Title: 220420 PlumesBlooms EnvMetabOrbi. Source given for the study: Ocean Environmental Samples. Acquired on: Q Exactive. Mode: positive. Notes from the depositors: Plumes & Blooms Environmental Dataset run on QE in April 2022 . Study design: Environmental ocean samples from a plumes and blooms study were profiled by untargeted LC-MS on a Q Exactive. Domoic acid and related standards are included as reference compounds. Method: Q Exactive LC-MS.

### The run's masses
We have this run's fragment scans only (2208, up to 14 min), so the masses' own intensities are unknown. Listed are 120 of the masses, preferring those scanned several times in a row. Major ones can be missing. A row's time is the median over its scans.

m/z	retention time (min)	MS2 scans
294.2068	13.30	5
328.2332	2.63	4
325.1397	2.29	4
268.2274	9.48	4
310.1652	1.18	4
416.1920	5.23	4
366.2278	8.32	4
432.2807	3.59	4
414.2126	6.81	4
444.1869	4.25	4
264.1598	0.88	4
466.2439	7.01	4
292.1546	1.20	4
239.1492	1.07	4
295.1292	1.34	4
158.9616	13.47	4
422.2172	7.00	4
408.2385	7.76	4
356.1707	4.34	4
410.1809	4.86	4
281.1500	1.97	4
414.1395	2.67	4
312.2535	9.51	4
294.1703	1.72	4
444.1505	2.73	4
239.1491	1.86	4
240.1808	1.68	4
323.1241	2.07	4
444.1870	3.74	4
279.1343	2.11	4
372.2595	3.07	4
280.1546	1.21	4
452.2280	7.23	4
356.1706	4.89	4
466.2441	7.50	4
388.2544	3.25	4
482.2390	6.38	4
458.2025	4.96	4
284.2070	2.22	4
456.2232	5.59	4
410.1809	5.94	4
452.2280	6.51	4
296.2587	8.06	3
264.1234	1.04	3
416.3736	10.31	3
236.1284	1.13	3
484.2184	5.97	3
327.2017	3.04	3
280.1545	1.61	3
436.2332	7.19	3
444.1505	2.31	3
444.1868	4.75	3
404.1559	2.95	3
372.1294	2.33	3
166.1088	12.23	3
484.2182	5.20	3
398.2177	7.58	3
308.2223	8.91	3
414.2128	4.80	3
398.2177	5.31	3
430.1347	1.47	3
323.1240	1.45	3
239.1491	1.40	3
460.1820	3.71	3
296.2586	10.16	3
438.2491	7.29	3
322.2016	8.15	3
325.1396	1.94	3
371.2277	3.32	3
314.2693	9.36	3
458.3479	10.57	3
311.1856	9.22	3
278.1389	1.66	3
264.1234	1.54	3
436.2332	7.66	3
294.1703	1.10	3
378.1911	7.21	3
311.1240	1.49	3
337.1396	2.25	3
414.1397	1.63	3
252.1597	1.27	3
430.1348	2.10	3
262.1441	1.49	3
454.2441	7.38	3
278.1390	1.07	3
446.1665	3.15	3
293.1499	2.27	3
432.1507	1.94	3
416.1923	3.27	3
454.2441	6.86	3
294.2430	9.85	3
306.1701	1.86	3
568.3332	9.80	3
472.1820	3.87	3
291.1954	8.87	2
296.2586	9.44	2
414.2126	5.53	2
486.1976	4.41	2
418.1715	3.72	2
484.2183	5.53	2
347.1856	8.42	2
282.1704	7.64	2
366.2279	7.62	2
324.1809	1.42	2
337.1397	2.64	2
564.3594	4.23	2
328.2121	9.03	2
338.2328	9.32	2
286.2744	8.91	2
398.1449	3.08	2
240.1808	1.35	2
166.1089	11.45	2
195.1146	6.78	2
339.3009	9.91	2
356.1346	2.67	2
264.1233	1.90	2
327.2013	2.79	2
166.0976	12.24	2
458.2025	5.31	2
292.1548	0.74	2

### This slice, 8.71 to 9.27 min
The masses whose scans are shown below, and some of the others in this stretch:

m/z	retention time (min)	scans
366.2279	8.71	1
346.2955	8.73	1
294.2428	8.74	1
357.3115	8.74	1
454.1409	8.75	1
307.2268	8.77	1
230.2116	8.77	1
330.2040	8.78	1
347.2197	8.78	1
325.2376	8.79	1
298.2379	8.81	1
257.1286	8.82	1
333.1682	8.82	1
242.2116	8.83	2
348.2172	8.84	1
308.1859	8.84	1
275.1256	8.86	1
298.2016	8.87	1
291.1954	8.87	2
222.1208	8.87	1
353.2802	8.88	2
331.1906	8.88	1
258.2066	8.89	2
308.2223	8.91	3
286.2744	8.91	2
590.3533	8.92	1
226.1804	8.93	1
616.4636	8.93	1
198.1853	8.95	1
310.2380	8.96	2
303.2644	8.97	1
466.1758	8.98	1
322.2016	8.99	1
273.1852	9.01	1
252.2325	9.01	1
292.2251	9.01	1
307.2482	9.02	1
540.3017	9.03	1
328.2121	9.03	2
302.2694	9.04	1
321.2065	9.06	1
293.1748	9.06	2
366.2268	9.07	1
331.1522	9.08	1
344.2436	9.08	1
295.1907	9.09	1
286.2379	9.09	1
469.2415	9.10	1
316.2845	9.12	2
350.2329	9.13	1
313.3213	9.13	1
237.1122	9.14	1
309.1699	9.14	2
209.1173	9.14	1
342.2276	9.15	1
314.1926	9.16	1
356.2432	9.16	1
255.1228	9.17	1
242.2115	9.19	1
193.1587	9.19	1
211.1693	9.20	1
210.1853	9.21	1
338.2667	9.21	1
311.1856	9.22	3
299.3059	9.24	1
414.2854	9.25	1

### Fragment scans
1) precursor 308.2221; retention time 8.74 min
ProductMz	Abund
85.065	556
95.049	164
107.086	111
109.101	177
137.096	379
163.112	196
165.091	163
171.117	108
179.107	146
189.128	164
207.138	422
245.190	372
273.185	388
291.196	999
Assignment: The ion is C18H30NO3+. Estimated probability 0.98.
Assigned peaks:
85.065 C5H9O+
95.049 C6H7O+
107.086 C8H11+
109.101 C8H13+
137.096 C9H13O+
163.112 C11H15O+
165.091 C10H13O2+
179.107 C11H15O2+
189.128 C13H17O+
207.138 C13H19O2+
245.190 C17H25O+ (loss of CH5NO2)
273.185 C18H25O2+ (loss of H2O + NH3)
291.196 C18H27O3+ (loss of NH3)

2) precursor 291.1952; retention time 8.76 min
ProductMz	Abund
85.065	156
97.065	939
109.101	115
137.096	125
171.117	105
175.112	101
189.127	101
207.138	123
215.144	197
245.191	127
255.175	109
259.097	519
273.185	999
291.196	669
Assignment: The ion is C18H27O3+. Estimated probability 1.00.
Assigned peaks:
85.065 C5H9O+
97.065 C6H9O+
109.101 C8H13+
137.096 C9H13O+
171.117 C13H15+
175.112 C12H15O+
189.127 C13H17O+
207.138 C13H19O2+ (loss of C5H8O)
215.144 C15H19O+ (loss of C3H8O2)
245.191 C17H25O+ (loss of CH2O2)
255.175 C18H23O+ (loss of 2 H2O)
273.185 C18H25O2+ (loss of H2O)
291.196 C18H27O3+ (precursor)

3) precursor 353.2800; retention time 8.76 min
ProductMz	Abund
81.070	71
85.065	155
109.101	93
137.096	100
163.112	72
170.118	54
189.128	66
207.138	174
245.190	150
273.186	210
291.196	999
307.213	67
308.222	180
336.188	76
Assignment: The ion is C20H37N2O3+. This ion alone may not settle the call. Much of the strong signal is not assigned to this ion.

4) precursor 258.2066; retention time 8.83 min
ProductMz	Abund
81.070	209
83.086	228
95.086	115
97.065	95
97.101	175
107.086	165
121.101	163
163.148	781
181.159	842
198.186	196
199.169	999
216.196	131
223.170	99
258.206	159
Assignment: The ion is C14H28NO3+. Estimated probability 1.00.
Assigned peaks:
81.070 C6H9+
83.086 C6H11+
95.086 C7H11+
97.065 C6H9O+
97.101 C7H13+
107.086 C8H11+
121.101 C9H13+
163.148 C12H19+
181.159 C12H21O+ (loss of C2H7NO2)
198.186 C12H24NO+ (loss of C2H4O2)
199.169 C12H23O2+ (loss of C2H5NO)
216.196 C12H26NO2+ (loss of C2H2O)
223.170 C14H23O2+ (loss of H2O + NH3)
258.206 C14H28NO3+ (precursor)

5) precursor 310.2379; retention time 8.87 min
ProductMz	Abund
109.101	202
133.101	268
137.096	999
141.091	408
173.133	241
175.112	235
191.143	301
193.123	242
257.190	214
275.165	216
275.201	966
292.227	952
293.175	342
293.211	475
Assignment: The ion is C18H32NO3+. Estimated probability 0.99.
Assigned peaks:
109.101 C8H13+
133.101 C10H13+
137.096 C9H13O+
141.091 C8H13O2+
191.143 C13H19O+
193.123 C12H17O2+
257.190 C18H25O+ (loss of 2 H2O + NH3)
275.201 C18H27O2+ (loss of H2O + NH3)
292.227 C18H30NO2+ (loss of H2O)
293.211 C18H29O3+ (loss of NH3)

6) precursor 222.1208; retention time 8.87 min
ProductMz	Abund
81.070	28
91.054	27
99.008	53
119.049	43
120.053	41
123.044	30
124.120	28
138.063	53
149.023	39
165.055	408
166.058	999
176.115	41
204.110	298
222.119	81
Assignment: The ion is C13H17O3+. What was isolated is the M+1 isotope of that ion.

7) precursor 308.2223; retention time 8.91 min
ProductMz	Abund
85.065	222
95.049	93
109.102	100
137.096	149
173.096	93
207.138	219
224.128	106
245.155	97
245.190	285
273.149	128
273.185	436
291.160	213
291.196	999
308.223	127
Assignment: The ion is C18H30NO3+. Estimated probability 0.99.
Assigned peaks:
85.065 C5H9O+
95.049 C6H7O+
109.102 C8H13+
137.096 C9H13O+
207.138 C13H19O2+
224.128 C12H18NO3+ (loss of C6H12)
245.155 C16H21O2+
245.190 C17H25O+ (loss of CH5NO2)
273.185 C18H25O2+ (loss of H2O + NH3)
291.196 C18H27O3+ (loss of NH3)
308.223 C18H30NO3+ (precursor)

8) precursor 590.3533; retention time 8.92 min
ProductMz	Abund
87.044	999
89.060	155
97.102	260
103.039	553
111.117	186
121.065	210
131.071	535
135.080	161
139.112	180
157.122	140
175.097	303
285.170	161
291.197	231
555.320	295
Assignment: C29H52NO11+; most likely C29H48O11 as [M+NH4]+. No structure assigned. Estimated probability 0.97.
Assigned peaks:
87.044 C4H7O2+
89.060 C4H9O2+
97.102 C7H13+
103.039 C4H7O3+
111.117 C8H15+
121.065 C8H9O+
131.071 C6H11O3+
135.080 C9H11O+
139.112 C9H15O+
157.122 C9H17O2+
175.097 C8H15O4+
285.170 C15H25O5+

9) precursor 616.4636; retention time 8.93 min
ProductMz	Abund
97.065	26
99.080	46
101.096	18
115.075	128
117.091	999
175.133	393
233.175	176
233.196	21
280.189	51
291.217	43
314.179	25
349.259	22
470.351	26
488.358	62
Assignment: PPG (10), CC(O)COC(C)COC(C)COC(C)COC(C)COC(C)COC(C)COC(C)COC(C)COC(C)CO or a close isomer (C30H62O11, [M+NH4]+). Estimated probability 0.94. Class: Organooxygen compounds.
Assigned peaks:
99.080 C6H11O+
115.075 C6H11O2+
117.091 C6H13O2+
175.133 C9H19O3+
233.175 C12H25O4+
291.217 C15H31O5+
Chance of each structure for C30H62O11 [M+NH4]+:
PPG (10), CC(O)COC(C)COC(C)COC(C)COC(C)COC(C)COC(C)COC(C)COC(C)COC(C)CO (0.47)
CC(O)COC(C)COC(C)COC(C)COC(C)COCC(C)OCC(C)OCC(C)OCC(C)OCC(C)O (0.10)
something else (0.43)

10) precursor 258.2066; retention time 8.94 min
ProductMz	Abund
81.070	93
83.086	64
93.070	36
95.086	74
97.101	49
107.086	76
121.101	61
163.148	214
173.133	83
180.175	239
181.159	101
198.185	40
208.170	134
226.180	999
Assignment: The ion is C14H28NO3+. Estimated probability 1.00. Class: Fatty Acyls.
Assigned peaks:
81.070 C6H9+
83.086 C6H11+
95.086 C7H11+
97.101 C7H13+
107.086 C8H11+
121.101 C9H13+
163.148 C12H19+
173.133 C13H17+
180.175 C12H22N+ (loss of C2H6O3)
181.159 C12H21O+ (loss of C2H7NO2)
208.170 C13H22NO+
226.180 C13H24NO2+ (loss of CH4O)

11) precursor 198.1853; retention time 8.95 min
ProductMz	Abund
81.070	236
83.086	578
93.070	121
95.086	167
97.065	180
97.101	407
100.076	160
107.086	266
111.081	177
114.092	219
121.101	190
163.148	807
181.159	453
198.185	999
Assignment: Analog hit: 3-hydroxylauric acid | CCCCCCCCCC(O)CC(=O)O | [M+H-H2O]+ | delta -0.9840 | +HN -O. 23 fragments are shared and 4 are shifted. Ion formula C12H24NO+. Suggests O replaced by NH (such as acid to amide).
Assigned peaks:
81.070 C6H9+
83.086 C6H11+
93.070 C7H9+
95.086 C7H11+
97.065 C6H9O+
97.101 C7H13+
100.076 C5H10NO+ (loss of C7H14)
107.086 C8H11+
111.081 C7H11O+ (loss of C5H13N)
114.092 C6H12NO+ (loss of C6H12)
121.101 C9H13+
163.148 C12H19+ (loss of H2O + NH3)
181.159 C12H21O+ (loss of NH3)
198.185 C12H24NO+ (precursor)

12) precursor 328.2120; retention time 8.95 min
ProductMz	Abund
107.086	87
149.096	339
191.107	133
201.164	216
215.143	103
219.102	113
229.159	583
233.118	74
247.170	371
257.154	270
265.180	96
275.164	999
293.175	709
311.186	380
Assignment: C17H30NO5+; most likely C17H26O5 as [M+NH4]+. No structure assigned. Estimated probability 1.00.
Assigned peaks:
107.086 C8H11+
149.096 C10H13O+
201.164 C15H21+
215.143 C15H19O+
229.159 C16H21O+
233.118 C14H17O3+
247.170 C16H23O2+
257.154 C17H21O2+
265.180 C16H25O3+ (loss of CH5NO2)
275.164 C17H23O3+ (loss of 2 H2O + NH3)
293.175 C17H25O4+ (loss of H2O + NH3)
311.186 C17H27O5+ (loss of NH3)

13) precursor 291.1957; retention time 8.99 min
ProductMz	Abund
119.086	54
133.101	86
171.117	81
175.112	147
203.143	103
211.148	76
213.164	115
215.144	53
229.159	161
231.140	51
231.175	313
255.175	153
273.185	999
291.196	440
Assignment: The ion is C18H27O3+. Estimated probability 1.00.
Assigned peaks:
119.086 C9H11+
133.101 C10H13+
171.117 C13H15+
175.112 C12H15O+
203.143 C14H19O+ (loss of C4H8O2)
211.148 C16H19+
213.164 C16H21+ (loss of C2H6O3)
215.144 C15H19O+ (loss of C3H8O2)
229.159 C16H21O+ (loss of C2H6O2)
231.175 C16H23O+ (loss of C2H4O2)
255.175 C18H23O+ (loss of 2 H2O)
273.185 C18H25O2+ (loss of H2O)
291.196 C18H27O3+ (precursor)

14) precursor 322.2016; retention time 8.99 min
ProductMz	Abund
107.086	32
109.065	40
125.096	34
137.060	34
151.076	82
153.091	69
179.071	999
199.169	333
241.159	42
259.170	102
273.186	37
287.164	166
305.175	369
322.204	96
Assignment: C18H28NO4+; most likely C18H24O4 as [M+NH4]+. No structure assigned. Estimated probability 0.97.
Assigned peaks:
109.065 C7H9O+
151.076 C9H11O2+
153.091 C9H13O2+
179.071 C10H11O3+
199.169 C12H23O2+
241.159 C17H21O+
259.170 C17H23O2+ (loss of CH5NO2)
287.164 C18H23O3+ (loss of H2O + NH3)
305.175 C18H25O4+ (loss of NH3)
322.204 C18H28NO4+ (precursor)
Chance of each structure for C18H24O4 [M+NH4]+:
C=C1CCC(C2CC(=O)OC2=O)C(=O)CCC2C1CC2(C)C (0.15)
something else (0.85)

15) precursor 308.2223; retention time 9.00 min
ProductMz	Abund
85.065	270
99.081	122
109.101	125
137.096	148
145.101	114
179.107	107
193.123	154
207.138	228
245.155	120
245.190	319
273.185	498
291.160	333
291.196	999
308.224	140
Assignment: The ion is C18H30NO3+. Estimated probability 0.99.
Assigned peaks:
85.065 C5H9O+
99.081 C6H11O+
109.101 C8H13+
137.096 C9H13O+
145.101 C11H13+
179.107 C11H15O2+
193.123 C12H17O2+
207.138 C13H19O2+
245.155 C16H21O2+
245.190 C17H25O+ (loss of CH5NO2)
273.185 C18H25O2+ (loss of H2O + NH3)
291.196 C18H27O3+ (loss of NH3)
308.224 C18H30NO3+ (precursor)

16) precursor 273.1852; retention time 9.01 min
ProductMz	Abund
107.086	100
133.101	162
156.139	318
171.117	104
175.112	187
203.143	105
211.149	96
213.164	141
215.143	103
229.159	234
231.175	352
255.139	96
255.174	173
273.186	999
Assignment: The ion is C18H25O2+. Estimated probability 0.97.
Assigned peaks:
107.086 C8H11+
133.101 C10H13+
171.117 C13H15+
175.112 C12H15O+ (loss of C6H10O)
203.143 C14H19O+ (loss of C4H6O)
211.149 C16H19+ (loss of C2H6O2)
213.164 C16H21+ (loss of C2H4O2)
215.143 C15H19O+ (loss of C3H6O)
229.159 C16H21O+ (loss of C2H4O)
231.175 C16H23O+ (loss of C2H2O)
255.174 C18H23O+ (loss of H2O)
273.186 C18H25O2+ (precursor)

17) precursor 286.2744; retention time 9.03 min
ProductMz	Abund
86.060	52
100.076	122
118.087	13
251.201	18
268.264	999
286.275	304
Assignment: C17H36NO2+; most likely C17H35NO2 as [M+H]+. No structure assigned. Estimated probability 0.89.
Assigned peaks:
86.060 C4H8NO+
100.076 C5H10NO+
268.264 C17H34NO+ (loss of H2O)
286.275 C17H36NO2+ (precursor)

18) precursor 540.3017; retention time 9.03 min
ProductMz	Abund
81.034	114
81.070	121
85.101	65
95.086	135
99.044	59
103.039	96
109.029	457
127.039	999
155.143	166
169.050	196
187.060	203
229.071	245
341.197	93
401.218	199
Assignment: C24H46NO12+; most likely C24H42O12 as [M+NH4]+. No structure assigned. Estimated probability 0.99.
Assigned peaks:
81.034 C5H5O+
81.070 C6H9+
85.101 C6H13+
95.086 C7H11+
99.044 C5H7O2+
103.039 C4H7O3+
109.029 C6H5O2+
127.039 C6H7O3+
155.143 C10H19O+
169.050 C8H9O4+
187.060 C8H11O5+
229.071 C10H13O6+

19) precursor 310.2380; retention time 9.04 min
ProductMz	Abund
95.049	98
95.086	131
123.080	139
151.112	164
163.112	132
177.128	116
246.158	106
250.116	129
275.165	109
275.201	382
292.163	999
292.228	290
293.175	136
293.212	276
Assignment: The ion is C18H32NO3+. Estimated probability 0.96.
Assigned peaks:
95.049 C6H7O+
95.086 C7H11+
123.080 C8H11O+
151.112 C10H15O+
163.112 C11H15O+
177.128 C12H17O+
275.201 C18H27O2+ (loss of H2O + NH3)
292.228 C18H30NO2+ (loss of H2O)
293.212 C18H29O3+ (loss of NH3)

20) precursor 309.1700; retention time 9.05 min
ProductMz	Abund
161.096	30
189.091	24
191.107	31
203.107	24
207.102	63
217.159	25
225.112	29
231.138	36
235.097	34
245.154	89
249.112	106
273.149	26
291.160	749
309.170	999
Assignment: C17H25O5+; most likely C17H24O5 as [M+H]+. No structure assigned. Estimated probability 0.99.
Assigned peaks:
161.096 C11H13O+
191.107 C12H15O2+
207.102 C12H15O3+
231.138 C15H19O2+ (loss of C2H6O3)
235.097 C13H15O4+ (loss of C4H10O)
245.154 C16H21O2+ (loss of CH2O2 + H2O)
249.112 C14H17O4+ (loss of C3H8O)
291.160 C17H23O4+ (loss of H2O)
309.170 C17H25O5+ (precursor)

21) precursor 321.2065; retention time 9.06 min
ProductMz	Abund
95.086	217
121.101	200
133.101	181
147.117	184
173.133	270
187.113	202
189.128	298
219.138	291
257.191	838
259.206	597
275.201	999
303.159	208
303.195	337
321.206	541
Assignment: The ion is C19H29O4+. Estimated probability 1.00.
Assigned peaks:
95.086 C7H11+
121.101 C9H13+
133.101 C10H13+
147.117 C11H15+
173.133 C13H17+
187.113 C13H15O+
189.128 C13H17O+
219.138 C14H19O2+
257.191 C18H25O+ (loss of CH2O2 + H2O)
259.206 C18H27O+ (loss of CH2O3)
275.201 C18H27O2+ (loss of CH2O2)
303.195 C19H27O3+ (loss of H2O)
321.206 C19H29O4+ (precursor)

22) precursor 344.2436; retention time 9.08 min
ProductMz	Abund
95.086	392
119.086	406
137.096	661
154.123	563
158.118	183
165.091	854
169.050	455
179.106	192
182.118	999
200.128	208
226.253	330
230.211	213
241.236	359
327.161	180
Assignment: Tentative composition C18H34NO5+. Estimated probability 0.81.
Assigned peaks:
95.086 C7H11+
119.086 C9H11+
137.096 C9H13O+
154.123 C9H16NO+
158.118 C8H16NO2+
165.091 C10H13O2+
169.050 C8H9O4+
179.106 C11H15O2+
182.118 C10H16NO2+
200.128 C10H18NO3+
226.253 C15H32N+
230.211 C13H28NO2+

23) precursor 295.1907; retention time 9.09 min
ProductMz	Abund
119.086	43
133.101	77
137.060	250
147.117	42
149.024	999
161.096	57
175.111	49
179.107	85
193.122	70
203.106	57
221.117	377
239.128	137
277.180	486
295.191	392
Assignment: The ion is C17H27O4+. Estimated probability 1.00.
Assigned peaks:
119.086 C9H11+
133.101 C10H13+
137.060 C8H9O2+
147.117 C11H15+
149.024 C8H5O3+
161.096 C11H13O+
175.111 C12H15O+
179.107 C11H15O2+
193.122 C12H17O2+
221.117 C13H17O3+ (loss of C4H10O)
239.128 C13H19O4+ (loss of C4H8)
277.180 C17H25O3+ (loss of H2O)
295.191 C17H27O4+ (precursor)

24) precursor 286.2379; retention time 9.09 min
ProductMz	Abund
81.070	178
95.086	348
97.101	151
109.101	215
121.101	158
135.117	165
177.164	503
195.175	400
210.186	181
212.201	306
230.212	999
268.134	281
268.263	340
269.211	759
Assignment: The ion is C16H32NO3+. Estimated probability 0.97.
Assigned peaks:
81.070 C6H9+
95.086 C7H11+
97.101 C7H13+
109.101 C8H13+
121.101 C9H13+
135.117 C10H15+
177.164 C13H21+
195.175 C13H23O+ (loss of C3H9NO2)
210.186 C13H24NO+ (loss of C3H8O2)
212.201 C13H26NO+ (loss of C3H6O2)
230.212 C13H28NO2+ (loss of C3H4O)
269.211 C16H29O3+ (loss of NH3)

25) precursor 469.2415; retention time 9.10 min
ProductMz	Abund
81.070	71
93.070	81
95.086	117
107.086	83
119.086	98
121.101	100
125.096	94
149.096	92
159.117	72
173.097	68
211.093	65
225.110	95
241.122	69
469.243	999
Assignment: C22H38NaO9+; most likely C22H38O9 as [M+Na]+. No structure assigned. This ion alone may not settle the call. Estimated probability 0.92.
Assigned peaks:
81.070 C6H9+
93.070 C7H9+
95.086 C7H11+
107.086 C8H11+
119.086 C9H11+
121.101 C9H13+
125.096 C8H13O+
149.096 C10H13O+
159.117 C12H15+
173.097 C12H13O+
225.110 C10H18NaO4+
241.122 C16H17O2+
469.243 C22H38NaO9+ (precursor)

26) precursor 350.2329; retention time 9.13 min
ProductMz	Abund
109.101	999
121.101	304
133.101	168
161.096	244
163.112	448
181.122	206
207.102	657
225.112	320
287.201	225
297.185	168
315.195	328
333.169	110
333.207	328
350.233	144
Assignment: C20H32NO4+; most likely C20H28O4 as [M+NH4]+. No structure assigned. Estimated probability 0.99.
Assigned peaks:
109.101 C8H13+
121.101 C9H13+
133.101 C10H13+
161.096 C11H13O+
163.112 C11H15O+
181.122 C11H17O2+
207.102 C12H15O3+
225.112 C12H17O4+
287.201 C19H27O2+ (loss of CH5NO2)
297.185 C20H25O2+ (loss of 2 H2O + NH3)
315.195 C20H27O3+ (loss of H2O + NH3)
333.207 C20H29O4+ (loss of NH3)
350.233 C20H32NO4+ (precursor)

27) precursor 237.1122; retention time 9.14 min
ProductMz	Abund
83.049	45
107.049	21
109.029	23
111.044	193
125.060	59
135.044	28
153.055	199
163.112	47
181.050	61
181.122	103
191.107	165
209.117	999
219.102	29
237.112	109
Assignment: The ion is C13H17O4+. Estimated probability 0.99.
Assigned peaks:
83.049 C5H7O+
111.044 C6H7O2+
125.060 C7H9O2+
153.055 C8H9O3+ (loss of C5H8O)
163.112 C11H15O+ (loss of C2H2O3)
181.050 C9H9O4+ (loss of C4H8)
181.122 C11H17O2+ (loss of C2O2)
191.107 C12H15O2+ (loss of CH2O2)
209.117 C12H17O3+ (loss of CO)
237.112 C13H17O4+ (precursor)

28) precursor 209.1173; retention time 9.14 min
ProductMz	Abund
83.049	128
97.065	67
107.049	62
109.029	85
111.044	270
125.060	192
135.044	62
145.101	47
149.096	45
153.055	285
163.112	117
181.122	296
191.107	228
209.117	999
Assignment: The ion is C12H17O3+. Estimated probability 1.00.
Assigned peaks:
83.049 C5H7O+
97.065 C6H9O+
107.049 C7H7O+
109.029 C6H5O2+
111.044 C6H7O2+ (loss of C6H10O)
125.060 C7H9O2+ (loss of C5H8O)
135.044 C8H7O2+ (loss of C4H10O)
145.101 C11H13+ (loss of CH2O2 + H2O)
149.096 C10H13O+ (loss of C2H4O2)
153.055 C8H9O3+ (loss of C4H8)
163.112 C11H15O+ (loss of CH2O2)
181.122 C11H17O2+ (loss of CO)
191.107 C12H15O2+ (loss of H2O)
209.117 C12H17O3+ (precursor)

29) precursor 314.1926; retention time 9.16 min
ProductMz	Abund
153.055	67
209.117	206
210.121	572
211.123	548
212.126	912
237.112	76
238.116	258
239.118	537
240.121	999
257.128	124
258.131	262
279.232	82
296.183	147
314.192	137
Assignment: Neutral losses: H2O to 296.183, C4H8 to 258.131. No confident formula. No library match.

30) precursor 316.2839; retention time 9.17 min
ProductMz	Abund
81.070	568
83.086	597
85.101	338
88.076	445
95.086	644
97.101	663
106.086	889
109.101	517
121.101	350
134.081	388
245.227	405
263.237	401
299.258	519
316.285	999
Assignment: The ion is C18H38NO3+. Estimated probability 0.99.
Assigned peaks:
81.070 C6H9+
83.086 C6H11+
85.101 C6H13+
95.086 C7H11+
97.101 C7H13+
109.101 C8H13+
121.101 C9H13+
245.227 C18H29+
263.237 C18H31O+ (loss of 2 H2O + NH3)
299.258 C18H35O3+ (loss of NH3)
316.285 C18H38NO3+ (precursor)

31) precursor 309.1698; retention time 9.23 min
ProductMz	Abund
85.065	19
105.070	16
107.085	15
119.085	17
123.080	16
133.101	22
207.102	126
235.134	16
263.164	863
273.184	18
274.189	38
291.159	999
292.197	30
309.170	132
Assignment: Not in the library, but it fragments like a known compound (CC(C(=O)O)=C1CCC2(C)CCC(O)C(C)C2C1=O) offset by +42.0106 = +C2H2O. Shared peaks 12, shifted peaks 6. Likely C17H24O5, observed as [M+H]+. The formula is firmer than the structure.
Assigned peaks:
105.070 C8H9+
107.085 C8H11+
119.085 C9H11+
123.080 C8H11O+
133.101 C10H13+
263.164 C16H23O3+ (loss of CH2O2)
291.159 C17H23O4+ (loss of H2O)
309.170 C17H25O5+ (precursor)

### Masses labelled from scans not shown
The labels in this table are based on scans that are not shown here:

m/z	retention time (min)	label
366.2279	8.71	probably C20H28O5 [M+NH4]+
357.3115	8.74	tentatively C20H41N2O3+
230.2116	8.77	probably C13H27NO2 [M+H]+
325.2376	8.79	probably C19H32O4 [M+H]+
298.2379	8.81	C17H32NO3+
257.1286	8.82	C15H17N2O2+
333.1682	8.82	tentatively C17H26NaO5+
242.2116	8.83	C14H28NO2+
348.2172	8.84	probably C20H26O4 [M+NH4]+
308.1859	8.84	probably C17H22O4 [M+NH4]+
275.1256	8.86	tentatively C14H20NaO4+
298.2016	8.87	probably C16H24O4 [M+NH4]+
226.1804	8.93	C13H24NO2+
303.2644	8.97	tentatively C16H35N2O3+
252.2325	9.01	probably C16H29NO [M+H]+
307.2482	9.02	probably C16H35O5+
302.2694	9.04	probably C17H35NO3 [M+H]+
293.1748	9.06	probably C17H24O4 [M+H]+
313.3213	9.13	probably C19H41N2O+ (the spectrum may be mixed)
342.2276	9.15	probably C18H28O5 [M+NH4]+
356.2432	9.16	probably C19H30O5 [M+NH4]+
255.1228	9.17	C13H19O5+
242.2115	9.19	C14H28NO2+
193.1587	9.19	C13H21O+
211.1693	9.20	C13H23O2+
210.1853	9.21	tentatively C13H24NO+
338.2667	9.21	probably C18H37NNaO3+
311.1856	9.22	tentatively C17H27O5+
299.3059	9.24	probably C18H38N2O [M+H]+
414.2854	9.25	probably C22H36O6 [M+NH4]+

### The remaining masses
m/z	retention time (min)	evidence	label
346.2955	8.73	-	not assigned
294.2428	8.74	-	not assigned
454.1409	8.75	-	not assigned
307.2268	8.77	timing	probably [M+H-H2O]+ of the molecule that gives 325.2376 (C19H32O4)
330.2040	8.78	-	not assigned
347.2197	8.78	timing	probably [M+Na]+ of the molecule that gives 325.2376 (C19H32O4)
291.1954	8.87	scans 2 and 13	C18H27O3+
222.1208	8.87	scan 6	perhaps an isotope peak of C13H17O3+
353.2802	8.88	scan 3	probably C20H37N2O3+ (the spectrum may be mixed)
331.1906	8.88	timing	probably [M+H]+ of the molecule that gives 348.2172 (C20H26O4)
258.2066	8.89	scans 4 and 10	C14H28NO3+
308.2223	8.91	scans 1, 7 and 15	C18H30NO3+
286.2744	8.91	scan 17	probably C17H35NO2 [M+H]+
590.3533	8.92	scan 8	probably C29H48O11 [M+NH4]+
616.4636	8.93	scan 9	PPG (10) or an isomer, C30H62O11 [M+NH4]+, usually a lab contaminant
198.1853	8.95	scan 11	C12H24NO+
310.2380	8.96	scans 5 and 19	C18H32NO3+
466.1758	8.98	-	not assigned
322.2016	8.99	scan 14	probably C18H24O4 [M+NH4]+
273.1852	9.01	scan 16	C18H25O2+
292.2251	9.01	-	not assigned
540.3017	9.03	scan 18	probably C24H42O12 [M+NH4]+
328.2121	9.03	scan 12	probably C17H26O5 [M+NH4]+
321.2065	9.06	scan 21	C19H29O4+
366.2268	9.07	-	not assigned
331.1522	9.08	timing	probably [M+Na]+ of the molecule that gives 309.1699 (C17H24O5)
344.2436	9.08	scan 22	tentatively C18H34NO5+
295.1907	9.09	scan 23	C17H27O4+
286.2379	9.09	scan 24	C16H32NO3+
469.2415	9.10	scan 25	probably C22H38O9 [M+Na]+
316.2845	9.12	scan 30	C18H38NO3+
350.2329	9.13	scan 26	probably C20H28O4 [M+NH4]+
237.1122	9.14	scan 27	C13H17O4+
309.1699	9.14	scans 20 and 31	probably C17H24O5 [M+H]+
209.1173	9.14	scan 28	C12H17O3+
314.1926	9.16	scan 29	not assigned

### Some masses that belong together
- At 8.79 min, 3 masses probably come from one molecule, C19H32O4: 325.2376 [M+H]+, 347.2197 [M+Na]+ and 307.2268 [M+H-H2O]+.
- At 8.84 min, 2 masses probably come from one molecule, C20H26O4: 348.2172 [M+NH4]+ and 331.1906 [M+H]+.
- At 9.14 min, 2 masses probably come from one molecule, C17H24O5: 309.1699 [M+H]+ and 331.1522 [M+Na]+.